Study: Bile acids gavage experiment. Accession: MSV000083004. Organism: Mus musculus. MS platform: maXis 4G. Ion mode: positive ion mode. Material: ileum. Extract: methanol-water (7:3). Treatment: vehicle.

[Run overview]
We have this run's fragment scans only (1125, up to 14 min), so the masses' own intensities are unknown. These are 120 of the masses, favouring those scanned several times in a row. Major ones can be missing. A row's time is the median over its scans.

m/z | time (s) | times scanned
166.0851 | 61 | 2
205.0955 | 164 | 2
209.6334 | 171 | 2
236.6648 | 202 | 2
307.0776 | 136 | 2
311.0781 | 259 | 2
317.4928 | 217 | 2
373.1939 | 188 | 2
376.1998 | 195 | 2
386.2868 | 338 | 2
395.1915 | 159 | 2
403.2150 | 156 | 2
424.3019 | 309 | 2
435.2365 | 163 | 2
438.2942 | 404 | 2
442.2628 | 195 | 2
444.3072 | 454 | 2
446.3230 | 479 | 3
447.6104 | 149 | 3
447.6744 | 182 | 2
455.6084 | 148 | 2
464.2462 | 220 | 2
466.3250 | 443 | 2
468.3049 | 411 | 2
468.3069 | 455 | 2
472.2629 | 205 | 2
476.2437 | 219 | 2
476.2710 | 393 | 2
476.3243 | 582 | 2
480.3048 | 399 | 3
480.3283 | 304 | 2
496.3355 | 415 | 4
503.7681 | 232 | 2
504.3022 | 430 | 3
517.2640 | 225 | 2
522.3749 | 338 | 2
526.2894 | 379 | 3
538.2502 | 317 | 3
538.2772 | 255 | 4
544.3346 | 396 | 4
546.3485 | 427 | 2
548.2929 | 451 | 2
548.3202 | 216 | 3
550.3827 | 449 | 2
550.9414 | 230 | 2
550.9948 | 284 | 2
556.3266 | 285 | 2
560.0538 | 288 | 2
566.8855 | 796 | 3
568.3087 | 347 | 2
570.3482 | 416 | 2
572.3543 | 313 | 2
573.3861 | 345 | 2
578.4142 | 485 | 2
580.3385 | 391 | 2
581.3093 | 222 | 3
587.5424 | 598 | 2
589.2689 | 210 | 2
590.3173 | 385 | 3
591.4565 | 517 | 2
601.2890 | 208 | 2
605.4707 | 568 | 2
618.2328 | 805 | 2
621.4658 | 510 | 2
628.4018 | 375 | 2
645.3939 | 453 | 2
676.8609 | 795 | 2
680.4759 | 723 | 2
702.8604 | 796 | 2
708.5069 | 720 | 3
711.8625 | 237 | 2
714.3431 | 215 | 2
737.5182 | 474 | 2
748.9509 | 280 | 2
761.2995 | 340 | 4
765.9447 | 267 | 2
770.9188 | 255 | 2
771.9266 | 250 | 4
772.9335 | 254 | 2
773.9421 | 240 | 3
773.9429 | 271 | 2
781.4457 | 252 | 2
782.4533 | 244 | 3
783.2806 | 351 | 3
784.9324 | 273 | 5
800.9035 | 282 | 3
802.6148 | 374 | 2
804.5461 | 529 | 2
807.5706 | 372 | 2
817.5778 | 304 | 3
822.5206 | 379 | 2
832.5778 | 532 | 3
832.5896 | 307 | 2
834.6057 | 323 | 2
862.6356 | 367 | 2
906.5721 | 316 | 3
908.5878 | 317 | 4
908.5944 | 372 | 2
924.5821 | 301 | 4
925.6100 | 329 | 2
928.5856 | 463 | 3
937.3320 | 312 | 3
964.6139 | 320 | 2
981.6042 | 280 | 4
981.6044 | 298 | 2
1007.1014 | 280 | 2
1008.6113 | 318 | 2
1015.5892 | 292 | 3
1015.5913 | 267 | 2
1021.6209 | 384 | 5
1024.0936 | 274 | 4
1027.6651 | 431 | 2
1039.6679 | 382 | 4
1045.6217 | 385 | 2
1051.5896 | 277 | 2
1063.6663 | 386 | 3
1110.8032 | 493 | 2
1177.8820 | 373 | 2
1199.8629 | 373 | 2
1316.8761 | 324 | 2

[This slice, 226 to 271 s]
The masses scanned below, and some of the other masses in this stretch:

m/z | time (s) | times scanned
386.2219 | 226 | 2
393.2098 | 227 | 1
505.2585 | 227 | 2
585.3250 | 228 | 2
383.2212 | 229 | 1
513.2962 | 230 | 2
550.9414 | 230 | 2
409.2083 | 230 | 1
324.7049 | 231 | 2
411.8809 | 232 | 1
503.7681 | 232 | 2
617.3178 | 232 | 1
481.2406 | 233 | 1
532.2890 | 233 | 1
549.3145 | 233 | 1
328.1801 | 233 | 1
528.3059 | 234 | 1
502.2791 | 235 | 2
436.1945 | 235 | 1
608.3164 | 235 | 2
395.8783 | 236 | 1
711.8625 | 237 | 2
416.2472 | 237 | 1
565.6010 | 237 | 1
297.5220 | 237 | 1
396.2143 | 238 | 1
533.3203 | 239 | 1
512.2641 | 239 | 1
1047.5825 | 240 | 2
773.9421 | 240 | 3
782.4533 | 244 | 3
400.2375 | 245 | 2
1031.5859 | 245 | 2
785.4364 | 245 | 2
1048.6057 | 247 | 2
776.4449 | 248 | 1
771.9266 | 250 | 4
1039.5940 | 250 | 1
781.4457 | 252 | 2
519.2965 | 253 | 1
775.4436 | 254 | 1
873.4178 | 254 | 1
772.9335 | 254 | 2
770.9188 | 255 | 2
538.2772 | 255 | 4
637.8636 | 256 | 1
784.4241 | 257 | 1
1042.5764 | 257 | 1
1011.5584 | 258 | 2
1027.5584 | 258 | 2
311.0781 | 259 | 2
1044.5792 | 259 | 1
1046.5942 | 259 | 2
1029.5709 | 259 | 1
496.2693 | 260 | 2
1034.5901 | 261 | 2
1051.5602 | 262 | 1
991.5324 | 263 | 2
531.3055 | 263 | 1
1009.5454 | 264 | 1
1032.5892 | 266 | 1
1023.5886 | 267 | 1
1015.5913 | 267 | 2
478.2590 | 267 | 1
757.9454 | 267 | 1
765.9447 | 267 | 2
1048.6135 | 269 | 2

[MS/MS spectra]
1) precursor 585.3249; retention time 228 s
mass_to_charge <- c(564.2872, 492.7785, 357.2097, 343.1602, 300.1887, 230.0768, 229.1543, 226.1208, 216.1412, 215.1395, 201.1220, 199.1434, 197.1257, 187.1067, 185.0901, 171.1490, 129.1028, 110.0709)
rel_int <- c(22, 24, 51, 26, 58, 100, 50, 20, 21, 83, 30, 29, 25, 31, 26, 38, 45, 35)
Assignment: By mass alone: 171.1490 C9H19N2O+, 110.0709 C5H8N3+.

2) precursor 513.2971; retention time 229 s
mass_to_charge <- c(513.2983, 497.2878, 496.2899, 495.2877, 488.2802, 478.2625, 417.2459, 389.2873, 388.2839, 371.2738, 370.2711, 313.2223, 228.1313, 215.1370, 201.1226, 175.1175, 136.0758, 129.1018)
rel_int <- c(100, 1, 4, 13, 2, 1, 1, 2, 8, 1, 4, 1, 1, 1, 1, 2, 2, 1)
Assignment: Tentative composition C26H45N2O6S+. (p = 0.65).
Assigned peaks: 129.1018: C6H13N2O+ | 136.0758: C8H10NO+ | 201.1226: C9H17N2O3+ | 388.2839: C24H38NO3+ | 417.2459: C25H37O3S+ | 478.2625: C26H40NO5S+ | 495.2877: C26H43N2O5S+ | 513.2983: C26H45N2O6S+ (precursor)

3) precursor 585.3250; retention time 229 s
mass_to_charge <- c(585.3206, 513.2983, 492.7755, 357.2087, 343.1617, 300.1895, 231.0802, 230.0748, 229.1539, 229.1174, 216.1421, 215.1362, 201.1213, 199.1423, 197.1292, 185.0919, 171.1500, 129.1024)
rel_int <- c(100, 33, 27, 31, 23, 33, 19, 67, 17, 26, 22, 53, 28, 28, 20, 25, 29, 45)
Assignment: By mass alone: 129.1024 C6H13N2O+.

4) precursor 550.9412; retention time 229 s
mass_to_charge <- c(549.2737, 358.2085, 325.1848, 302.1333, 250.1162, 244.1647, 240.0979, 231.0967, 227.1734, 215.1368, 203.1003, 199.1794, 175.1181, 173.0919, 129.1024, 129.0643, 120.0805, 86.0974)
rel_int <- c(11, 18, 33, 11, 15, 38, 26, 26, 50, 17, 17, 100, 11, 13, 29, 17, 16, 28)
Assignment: By mass alone: 173.0919 C7H13N2O3+, 129.1024 C6H13N2O+, 120.0805 C8H10N+.

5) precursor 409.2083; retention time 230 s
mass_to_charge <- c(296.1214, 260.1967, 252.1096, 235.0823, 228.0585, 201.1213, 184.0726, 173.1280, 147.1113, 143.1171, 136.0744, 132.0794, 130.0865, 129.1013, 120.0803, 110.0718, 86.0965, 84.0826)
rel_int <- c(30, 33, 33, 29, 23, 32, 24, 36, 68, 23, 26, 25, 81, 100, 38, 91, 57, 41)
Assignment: By mass alone: 130.0865 C6H12NO2+, 120.0803 C8H10N+, 86.0965 C5H12N+.

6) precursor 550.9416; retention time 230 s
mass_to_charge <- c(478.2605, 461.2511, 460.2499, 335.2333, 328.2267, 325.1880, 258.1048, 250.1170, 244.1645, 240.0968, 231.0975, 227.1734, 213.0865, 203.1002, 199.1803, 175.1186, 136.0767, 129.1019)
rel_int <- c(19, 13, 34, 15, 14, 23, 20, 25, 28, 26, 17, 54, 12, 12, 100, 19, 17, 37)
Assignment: By mass alone: 129.1019 C6H13N2O+.

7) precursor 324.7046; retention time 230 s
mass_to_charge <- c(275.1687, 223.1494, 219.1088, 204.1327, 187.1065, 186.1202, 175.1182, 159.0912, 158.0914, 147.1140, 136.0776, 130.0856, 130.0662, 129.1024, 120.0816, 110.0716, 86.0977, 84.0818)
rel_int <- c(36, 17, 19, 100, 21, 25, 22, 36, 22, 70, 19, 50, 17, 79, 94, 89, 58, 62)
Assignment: No annotation.

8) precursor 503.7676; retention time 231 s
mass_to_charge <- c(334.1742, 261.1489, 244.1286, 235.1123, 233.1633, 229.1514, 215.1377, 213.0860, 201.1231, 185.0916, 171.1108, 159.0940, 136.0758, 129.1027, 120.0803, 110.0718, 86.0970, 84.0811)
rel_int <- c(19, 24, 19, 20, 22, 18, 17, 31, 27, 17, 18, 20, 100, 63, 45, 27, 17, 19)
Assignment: By mass alone: 136.0758 C8H10NO+, 129.1027 C6H13N2O+, 120.0803 C8H10N+, 86.0970 C5H12N+, 84.0811 C5H10N+.

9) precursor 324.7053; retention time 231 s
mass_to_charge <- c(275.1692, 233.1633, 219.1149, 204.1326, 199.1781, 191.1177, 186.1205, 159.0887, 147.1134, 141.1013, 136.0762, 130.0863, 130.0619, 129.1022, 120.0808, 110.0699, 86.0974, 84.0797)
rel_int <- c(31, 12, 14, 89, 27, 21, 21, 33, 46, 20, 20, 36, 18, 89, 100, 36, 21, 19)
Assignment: By mass alone: 120.0808 C8H10N+.

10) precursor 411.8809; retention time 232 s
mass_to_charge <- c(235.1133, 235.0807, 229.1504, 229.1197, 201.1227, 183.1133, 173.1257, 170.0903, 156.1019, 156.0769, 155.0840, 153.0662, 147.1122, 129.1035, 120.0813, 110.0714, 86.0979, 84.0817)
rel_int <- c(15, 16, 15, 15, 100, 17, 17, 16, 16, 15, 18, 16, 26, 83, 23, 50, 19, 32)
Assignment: By mass alone: 156.1019 C8H14NO2+, 147.1122 C6H15N2O2+, 120.0813 C8H10N+.

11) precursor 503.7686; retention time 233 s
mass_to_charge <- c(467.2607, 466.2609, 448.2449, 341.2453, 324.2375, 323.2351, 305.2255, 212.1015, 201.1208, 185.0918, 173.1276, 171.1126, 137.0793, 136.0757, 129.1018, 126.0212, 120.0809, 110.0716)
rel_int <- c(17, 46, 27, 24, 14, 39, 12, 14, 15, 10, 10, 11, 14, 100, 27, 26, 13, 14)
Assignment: By mass alone: 171.1126 C8H15N2O2+, 136.0757 C8H10NO+, 120.0809 C8H10N+.

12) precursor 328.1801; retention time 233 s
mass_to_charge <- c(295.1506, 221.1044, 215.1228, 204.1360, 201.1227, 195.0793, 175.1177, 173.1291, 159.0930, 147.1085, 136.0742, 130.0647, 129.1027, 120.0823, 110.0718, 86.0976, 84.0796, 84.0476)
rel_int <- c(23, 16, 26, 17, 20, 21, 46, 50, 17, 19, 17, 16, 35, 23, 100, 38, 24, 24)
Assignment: By mass alone: 130.0647 C9H8N+, 129.1027 C6H13N2O+.

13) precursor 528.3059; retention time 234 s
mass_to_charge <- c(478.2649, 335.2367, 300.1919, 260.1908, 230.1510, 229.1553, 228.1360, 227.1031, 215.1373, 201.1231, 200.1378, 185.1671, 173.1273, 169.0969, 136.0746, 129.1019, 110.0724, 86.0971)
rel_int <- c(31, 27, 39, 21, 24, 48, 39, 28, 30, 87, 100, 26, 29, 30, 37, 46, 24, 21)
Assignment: By mass alone: 169.0969 C8H13N2O2+, 129.1019 C6H13N2O+.

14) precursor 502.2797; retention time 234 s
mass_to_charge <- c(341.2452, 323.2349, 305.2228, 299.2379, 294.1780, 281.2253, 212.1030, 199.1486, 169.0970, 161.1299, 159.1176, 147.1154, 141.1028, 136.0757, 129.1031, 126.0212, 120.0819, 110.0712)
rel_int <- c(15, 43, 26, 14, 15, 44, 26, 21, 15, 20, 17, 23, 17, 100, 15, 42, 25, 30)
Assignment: [M+H]+ of C25H43NO7S; probably CC(CC(=O)NCCS(=O)(=O)O)C1CCC2C3C(O)CC4CC(O)CCC4(C)C3CC(O)C12C or a near isomer.

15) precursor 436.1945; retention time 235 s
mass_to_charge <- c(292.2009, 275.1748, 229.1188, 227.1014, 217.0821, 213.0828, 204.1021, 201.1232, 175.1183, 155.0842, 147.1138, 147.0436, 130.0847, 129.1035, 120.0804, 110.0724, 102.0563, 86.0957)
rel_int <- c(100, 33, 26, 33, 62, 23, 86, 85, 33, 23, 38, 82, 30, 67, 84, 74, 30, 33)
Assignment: By mass alone: 120.0804 C8H10N+, 86.0957 C5H12N+.

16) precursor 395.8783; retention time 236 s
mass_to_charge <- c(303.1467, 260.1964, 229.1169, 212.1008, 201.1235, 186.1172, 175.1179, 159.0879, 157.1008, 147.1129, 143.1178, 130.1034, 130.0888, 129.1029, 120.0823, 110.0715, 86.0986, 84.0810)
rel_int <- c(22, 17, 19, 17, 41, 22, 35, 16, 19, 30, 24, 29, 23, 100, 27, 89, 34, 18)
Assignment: By mass alone: 157.1008 C12H13+, 147.1129 C6H15N2O2+, 143.1178 C7H15N2O+, 84.0810 C5H10N+.

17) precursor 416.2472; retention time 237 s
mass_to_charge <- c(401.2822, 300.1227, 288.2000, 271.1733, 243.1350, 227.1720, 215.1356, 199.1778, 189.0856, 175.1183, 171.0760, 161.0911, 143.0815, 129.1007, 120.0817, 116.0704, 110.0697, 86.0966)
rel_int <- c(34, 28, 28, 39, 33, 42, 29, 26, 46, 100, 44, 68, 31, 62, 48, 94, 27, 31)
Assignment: By mass alone: 171.0760 C7H11N2O3+, 161.0911 C6H13N2O3+, 143.0815 C6H11N2O2+, 116.0704 C5H10NO2+, 86.0966 C5H12N+.

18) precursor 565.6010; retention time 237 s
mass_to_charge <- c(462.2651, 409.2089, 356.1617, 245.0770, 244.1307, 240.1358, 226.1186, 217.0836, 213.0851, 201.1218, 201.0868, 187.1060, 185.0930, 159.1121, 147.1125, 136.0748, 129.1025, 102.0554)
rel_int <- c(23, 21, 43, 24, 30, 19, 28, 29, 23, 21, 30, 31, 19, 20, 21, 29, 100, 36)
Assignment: By mass alone: 147.1125 C6H15N2O2+, 129.1025 C6H13N2O+, 102.0554 C4H8NO2+.

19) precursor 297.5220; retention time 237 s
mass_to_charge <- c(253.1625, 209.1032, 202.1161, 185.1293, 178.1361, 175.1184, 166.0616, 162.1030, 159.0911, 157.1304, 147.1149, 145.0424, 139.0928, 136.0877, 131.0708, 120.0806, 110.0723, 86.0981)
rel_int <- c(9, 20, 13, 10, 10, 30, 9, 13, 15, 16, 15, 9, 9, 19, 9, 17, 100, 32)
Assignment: Unassigned.

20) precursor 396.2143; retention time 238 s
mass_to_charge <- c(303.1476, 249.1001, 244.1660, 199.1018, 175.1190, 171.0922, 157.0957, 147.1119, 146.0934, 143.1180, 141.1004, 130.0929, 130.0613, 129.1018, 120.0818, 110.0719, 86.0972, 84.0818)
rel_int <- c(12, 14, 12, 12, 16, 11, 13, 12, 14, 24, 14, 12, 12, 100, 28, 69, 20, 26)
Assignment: By mass alone: 147.1119 C6H15N2O2+, 143.1180 C7H15N2O+.

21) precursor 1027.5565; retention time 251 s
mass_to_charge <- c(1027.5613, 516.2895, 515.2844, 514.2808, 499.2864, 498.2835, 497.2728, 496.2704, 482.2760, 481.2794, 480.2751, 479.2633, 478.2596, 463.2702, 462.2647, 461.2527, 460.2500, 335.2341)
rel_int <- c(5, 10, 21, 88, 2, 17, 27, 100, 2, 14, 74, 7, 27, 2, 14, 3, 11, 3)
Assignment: [2M+H]+ of C26H43NO7S; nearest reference CC(C=CC(=O)NCCS(=O)(=O)O)C1CCC2C3C(O)C(O)C4CC(O)CCC4(C)C3CCC12C, or a close isomer. The spectrum does not separate it from CC(CCC(=O)NCCS(=O)(=O)O)C1CCC2C3C(O)CC4CC(=O)CCC4(C)C3CC(O)C12C.
Assigned peaks: 460.2500: C26H38NO4S+ | 1027.5613: C52H87N2O14S2+ (precursor)

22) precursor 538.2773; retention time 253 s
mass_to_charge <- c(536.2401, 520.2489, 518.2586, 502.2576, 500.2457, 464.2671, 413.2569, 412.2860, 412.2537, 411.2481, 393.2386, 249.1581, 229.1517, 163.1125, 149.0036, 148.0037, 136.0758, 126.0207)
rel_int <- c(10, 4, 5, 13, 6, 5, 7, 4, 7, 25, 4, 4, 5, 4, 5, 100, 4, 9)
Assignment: Likely formula C26H45NO7S ([M+Na]+, ion C26H45NNaO7S+). (p = 0.77).
Assigned peaks: 136.0758: C8H10NO+ | 148.0037: C2H7NNaO3S+ | 149.0036: C6H6NaOS+ | 163.1125: C11H15O+ | 413.2569: C19H41O7S+ | 464.2671: C22H42NO7S+

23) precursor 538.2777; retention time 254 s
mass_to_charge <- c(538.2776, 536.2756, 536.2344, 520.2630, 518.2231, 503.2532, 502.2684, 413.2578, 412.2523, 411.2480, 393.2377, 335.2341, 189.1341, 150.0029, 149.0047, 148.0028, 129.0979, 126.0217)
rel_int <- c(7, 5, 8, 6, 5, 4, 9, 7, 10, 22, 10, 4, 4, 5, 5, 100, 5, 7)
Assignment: Likely formula C26H45NO7S ([M+Na]+, ion C26H45NNaO7S+). (p = 0.77). Class: Steroids and steroid derivatives.
Assigned peaks: 126.0217: C2H8NO3S+ | 150.0029: C3H4NO6+ | 413.2578: C19H41O7S+

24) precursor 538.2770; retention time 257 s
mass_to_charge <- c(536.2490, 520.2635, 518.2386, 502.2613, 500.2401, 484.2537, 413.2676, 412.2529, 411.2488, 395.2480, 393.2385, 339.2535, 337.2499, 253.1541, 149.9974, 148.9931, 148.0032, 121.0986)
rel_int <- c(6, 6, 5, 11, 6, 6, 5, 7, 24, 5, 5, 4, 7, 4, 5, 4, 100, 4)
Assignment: Likely formula C26H45NO7S ([M+Na]+, ion C26H45NNaO7S+). (p = 0.90). Class: Steroids and steroid derivatives.
Assigned peaks: 149.9974: C5H5NNaOS+ | 337.2499: C22H34NaO+ | 413.2676: C21H42NaO4S+
Ranked candidates for C26H45NO7S [M+Na]+: 16% taurohyocholic acid, CC(CCC(=O)NCCS(=O)(=O)O)C1CCC2C3C(O)C(O)C4CC(O)CCC4(C)C3CCC12C | 12% Taurocholic acid, CC(CCC(=O)NCCS(=O)(=O)O)C1CCC2C3C(O)CC4CC(O)CCC4(C)C3CC(O)C12C | 4% CC(CCC(=O)NCCS(=O)(=O)O)C1CCC2C3CC(O)C4CC(O)CCC4(C)C3CC(O)C12C | 3% CC(CCC(=O)NCCS(=O)(=O)O)C1CCC2C3C(O)CC4CC(O)CCC4(C)C3C(O)CC12C | 65% something else

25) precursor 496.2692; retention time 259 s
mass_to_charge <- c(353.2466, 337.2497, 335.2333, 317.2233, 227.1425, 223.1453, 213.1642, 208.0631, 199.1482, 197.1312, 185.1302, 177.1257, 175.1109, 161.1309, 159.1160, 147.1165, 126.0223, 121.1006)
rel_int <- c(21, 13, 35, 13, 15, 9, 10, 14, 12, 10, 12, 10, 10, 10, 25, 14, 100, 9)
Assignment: The ion is C26H42NO6S+. (p = 1.00). Class: Steroids and steroid derivatives.
Assigned peaks: 121.1006: C9H13+ | 126.0223: C2H8NO3S+ | 147.1165: C11H15+ | 159.1160: C12H15+ | 175.1109: C12H15O+ | 197.1312: C15H17+ | 199.1482: C15H19+ | 208.0631: C7H14NO4S+ | 213.1642: C16H21+ | 227.1425: C16H19O+ | 353.2466: C24H33O2+

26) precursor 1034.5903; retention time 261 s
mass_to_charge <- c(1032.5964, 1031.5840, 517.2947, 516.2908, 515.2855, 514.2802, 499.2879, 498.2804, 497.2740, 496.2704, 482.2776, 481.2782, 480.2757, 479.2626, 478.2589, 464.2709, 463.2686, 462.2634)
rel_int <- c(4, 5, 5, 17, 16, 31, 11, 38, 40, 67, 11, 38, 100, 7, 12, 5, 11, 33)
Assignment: Likely formula C23H44N2O8S ([2M+NH4]+, ion C46H92N5O16S2+). Another ion of the same compound would help confirm this. (p = 0.79)

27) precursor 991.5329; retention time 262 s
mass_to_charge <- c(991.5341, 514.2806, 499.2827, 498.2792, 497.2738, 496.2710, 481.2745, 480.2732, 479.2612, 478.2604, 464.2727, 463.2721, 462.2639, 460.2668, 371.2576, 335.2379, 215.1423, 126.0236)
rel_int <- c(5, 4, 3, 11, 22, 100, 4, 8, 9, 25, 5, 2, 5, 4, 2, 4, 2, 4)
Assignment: Tentative composition C52H83N2O12S2+. Another ion of the same compound would help confirm this. (p = 0.56).
Assigned peaks: 462.2639: C29H36NO4+ | 991.5341: C52H83N2O12S2+ (precursor)

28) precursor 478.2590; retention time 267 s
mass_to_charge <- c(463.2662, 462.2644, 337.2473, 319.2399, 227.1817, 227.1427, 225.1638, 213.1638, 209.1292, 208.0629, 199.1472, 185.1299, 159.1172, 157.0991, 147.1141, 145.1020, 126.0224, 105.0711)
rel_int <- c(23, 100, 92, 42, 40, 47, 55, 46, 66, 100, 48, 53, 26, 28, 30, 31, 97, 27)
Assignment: [M+H-2H2O]+ of C26H43NO7S; a weak lead is CC(CCC(=O)NCCS(=O)(=O)O)C1CCC2C3C(O)CC4CC(=O)CCC4(C)C3CC(O)C12C or something close to it.

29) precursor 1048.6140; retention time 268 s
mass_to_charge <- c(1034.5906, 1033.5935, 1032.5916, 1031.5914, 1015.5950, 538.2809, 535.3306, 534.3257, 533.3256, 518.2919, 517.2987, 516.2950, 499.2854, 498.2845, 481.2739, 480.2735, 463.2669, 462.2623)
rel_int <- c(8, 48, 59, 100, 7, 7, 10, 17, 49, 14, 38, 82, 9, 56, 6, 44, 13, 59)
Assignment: Tentative composition C52H94N3O14S2+. Another ion of the same compound would help confirm this. (p = 0.82).
Assigned peaks: 1031.5914: C52H91N2O14S2+ | 1033.5935: C51H91N3O14S2+•

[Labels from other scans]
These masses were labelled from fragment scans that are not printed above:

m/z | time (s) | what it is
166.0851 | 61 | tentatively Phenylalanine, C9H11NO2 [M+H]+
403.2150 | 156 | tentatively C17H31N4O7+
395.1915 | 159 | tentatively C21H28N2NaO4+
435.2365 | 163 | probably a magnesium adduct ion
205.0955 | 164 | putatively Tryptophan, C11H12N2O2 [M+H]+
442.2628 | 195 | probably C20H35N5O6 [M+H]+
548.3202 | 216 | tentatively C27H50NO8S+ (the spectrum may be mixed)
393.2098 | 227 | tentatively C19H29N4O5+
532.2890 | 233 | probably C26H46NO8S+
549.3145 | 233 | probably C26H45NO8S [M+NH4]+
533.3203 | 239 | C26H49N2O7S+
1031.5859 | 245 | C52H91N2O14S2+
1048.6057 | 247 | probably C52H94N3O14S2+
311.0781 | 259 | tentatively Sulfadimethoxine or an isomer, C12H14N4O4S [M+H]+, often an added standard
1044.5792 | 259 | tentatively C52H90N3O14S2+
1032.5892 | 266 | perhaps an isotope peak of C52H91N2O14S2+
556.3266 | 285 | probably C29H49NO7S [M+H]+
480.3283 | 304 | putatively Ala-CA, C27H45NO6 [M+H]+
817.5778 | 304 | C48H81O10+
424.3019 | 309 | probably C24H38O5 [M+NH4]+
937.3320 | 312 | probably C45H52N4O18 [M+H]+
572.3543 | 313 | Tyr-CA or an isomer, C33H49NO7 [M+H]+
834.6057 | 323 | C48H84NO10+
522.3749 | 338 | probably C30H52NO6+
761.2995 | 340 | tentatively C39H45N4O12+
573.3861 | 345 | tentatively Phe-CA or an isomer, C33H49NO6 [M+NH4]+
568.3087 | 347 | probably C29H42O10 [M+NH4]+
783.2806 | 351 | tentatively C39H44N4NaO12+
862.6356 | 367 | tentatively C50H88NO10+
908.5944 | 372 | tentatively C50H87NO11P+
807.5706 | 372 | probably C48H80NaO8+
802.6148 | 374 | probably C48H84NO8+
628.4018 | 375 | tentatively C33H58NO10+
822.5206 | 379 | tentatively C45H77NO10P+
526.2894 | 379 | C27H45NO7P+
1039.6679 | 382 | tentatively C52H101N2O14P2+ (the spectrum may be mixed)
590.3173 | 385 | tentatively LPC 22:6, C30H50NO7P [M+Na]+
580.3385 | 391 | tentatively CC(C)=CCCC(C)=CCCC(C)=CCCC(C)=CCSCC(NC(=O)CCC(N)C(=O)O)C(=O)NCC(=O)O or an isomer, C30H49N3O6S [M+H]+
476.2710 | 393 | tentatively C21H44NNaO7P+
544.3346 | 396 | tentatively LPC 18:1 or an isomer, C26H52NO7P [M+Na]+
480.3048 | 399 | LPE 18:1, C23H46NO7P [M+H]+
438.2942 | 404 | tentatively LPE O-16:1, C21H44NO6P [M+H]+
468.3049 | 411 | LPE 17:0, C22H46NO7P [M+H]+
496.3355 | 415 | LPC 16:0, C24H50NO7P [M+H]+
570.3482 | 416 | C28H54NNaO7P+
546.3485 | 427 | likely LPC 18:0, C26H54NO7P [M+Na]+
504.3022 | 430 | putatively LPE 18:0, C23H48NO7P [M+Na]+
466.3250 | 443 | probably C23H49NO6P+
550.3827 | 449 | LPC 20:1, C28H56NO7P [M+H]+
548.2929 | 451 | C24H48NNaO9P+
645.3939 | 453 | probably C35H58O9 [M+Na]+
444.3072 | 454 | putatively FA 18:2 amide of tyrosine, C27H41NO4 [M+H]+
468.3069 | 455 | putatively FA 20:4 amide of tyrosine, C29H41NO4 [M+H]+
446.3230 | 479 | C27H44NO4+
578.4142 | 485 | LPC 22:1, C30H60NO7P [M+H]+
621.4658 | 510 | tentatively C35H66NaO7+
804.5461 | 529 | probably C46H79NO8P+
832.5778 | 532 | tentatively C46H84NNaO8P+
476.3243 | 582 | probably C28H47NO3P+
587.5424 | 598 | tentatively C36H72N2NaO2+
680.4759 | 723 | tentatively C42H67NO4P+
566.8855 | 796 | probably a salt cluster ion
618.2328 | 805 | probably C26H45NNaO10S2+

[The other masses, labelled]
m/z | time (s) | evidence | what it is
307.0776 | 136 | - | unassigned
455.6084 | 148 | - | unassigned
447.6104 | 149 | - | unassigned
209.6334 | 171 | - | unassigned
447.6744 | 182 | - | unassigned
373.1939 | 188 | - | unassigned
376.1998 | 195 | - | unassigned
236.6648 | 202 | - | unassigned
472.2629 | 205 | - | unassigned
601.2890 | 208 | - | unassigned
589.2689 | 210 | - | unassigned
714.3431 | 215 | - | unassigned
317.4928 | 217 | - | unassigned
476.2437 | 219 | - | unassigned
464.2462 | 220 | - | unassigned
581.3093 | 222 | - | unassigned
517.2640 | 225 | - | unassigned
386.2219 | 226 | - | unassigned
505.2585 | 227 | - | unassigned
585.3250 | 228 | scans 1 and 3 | unassigned
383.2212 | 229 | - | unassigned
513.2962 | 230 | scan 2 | tentatively C26H45N2O6S+
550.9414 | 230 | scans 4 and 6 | unassigned
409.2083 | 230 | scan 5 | unassigned
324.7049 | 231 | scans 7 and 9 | unassigned
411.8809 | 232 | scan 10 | unassigned
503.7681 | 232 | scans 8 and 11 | unassigned
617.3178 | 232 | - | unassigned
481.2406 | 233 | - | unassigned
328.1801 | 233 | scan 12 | unassigned
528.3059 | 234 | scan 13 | unassigned
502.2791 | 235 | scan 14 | likely CC(CC(=O)NCCS(=O)(=O)O)C1CCC2C3C(O)CC4CC(O)CCC4(C)C3CC(O)C12C or an isomer, C25H43NO7S [M+H]+
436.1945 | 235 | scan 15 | unassigned
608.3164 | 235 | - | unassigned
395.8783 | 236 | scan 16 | unassigned
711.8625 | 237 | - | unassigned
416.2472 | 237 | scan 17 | unassigned
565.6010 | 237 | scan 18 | unassigned
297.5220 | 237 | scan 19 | unassigned
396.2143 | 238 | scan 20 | unassigned
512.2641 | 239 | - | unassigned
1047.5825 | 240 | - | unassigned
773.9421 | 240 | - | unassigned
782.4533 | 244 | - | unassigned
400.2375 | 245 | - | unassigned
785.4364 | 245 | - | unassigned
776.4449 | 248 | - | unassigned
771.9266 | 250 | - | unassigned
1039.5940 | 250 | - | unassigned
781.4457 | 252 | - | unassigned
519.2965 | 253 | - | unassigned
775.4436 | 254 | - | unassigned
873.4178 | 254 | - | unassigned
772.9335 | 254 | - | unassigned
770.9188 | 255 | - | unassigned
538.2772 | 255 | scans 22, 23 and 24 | probably C26H45NO7S [M+Na]+
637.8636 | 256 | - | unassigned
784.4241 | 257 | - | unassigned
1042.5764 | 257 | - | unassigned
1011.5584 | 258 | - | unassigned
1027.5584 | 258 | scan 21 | tentatively CC(C=CC(=O)NCCS(=O)(=O)O)C1CCC2C3C(O)C(O)C4CC(O)CCC4(C)C3CCC12C or an isomer, C26H43NO7S [2M+H]+
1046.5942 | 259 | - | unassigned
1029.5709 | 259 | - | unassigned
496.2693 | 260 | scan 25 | C26H42NO6S+
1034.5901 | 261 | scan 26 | probably C23H44N2O8S [2M+NH4]+
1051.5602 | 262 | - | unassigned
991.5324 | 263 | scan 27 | tentatively C52H83N2O12S2+
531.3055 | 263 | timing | probably [M+NH4]+ of the molecule that gives 478.2590 (C26H43NO7S)
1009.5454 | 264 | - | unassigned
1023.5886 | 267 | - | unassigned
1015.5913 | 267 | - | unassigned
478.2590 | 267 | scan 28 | tentatively CC(CCC(=O)NCCS(=O)(=O)O)C1CCC2C3C(O)CC4CC(=O)CCC4(C)C3CC(O)C12C or an isomer, C26H43NO7S [M+H-2H2O]+
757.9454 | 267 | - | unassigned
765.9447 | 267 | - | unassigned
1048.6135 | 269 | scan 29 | tentatively C52H94N3O14S2+
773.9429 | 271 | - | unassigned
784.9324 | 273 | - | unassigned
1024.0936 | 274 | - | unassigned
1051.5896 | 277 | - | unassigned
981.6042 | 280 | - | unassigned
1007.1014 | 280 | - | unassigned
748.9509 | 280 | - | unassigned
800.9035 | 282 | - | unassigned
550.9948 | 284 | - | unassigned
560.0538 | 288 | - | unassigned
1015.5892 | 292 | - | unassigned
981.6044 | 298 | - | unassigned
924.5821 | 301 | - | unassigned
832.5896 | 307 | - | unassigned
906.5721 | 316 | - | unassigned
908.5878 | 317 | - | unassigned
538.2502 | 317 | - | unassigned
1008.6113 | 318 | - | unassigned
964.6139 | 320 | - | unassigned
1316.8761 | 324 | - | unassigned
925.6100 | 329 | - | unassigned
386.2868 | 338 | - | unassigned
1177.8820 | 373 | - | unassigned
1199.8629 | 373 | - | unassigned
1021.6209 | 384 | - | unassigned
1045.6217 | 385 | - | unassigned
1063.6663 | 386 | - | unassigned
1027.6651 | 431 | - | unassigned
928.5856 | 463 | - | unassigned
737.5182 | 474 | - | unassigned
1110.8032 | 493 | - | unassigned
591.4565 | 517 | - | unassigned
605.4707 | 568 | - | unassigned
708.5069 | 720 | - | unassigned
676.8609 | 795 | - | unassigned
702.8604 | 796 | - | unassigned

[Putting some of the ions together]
- At 267 s, 2 masses probably come from one molecule, tentatively CC(CCC(=O)NCCS(=O)(=O)O)C1CCC2C3C(O)CC4CC(=O)CCC4(C)C3CC(O)C12C or an isomer (C26H43NO7S): 478.2590 [M+H-2H2O]+ and 531.3055 [M+NH4]+.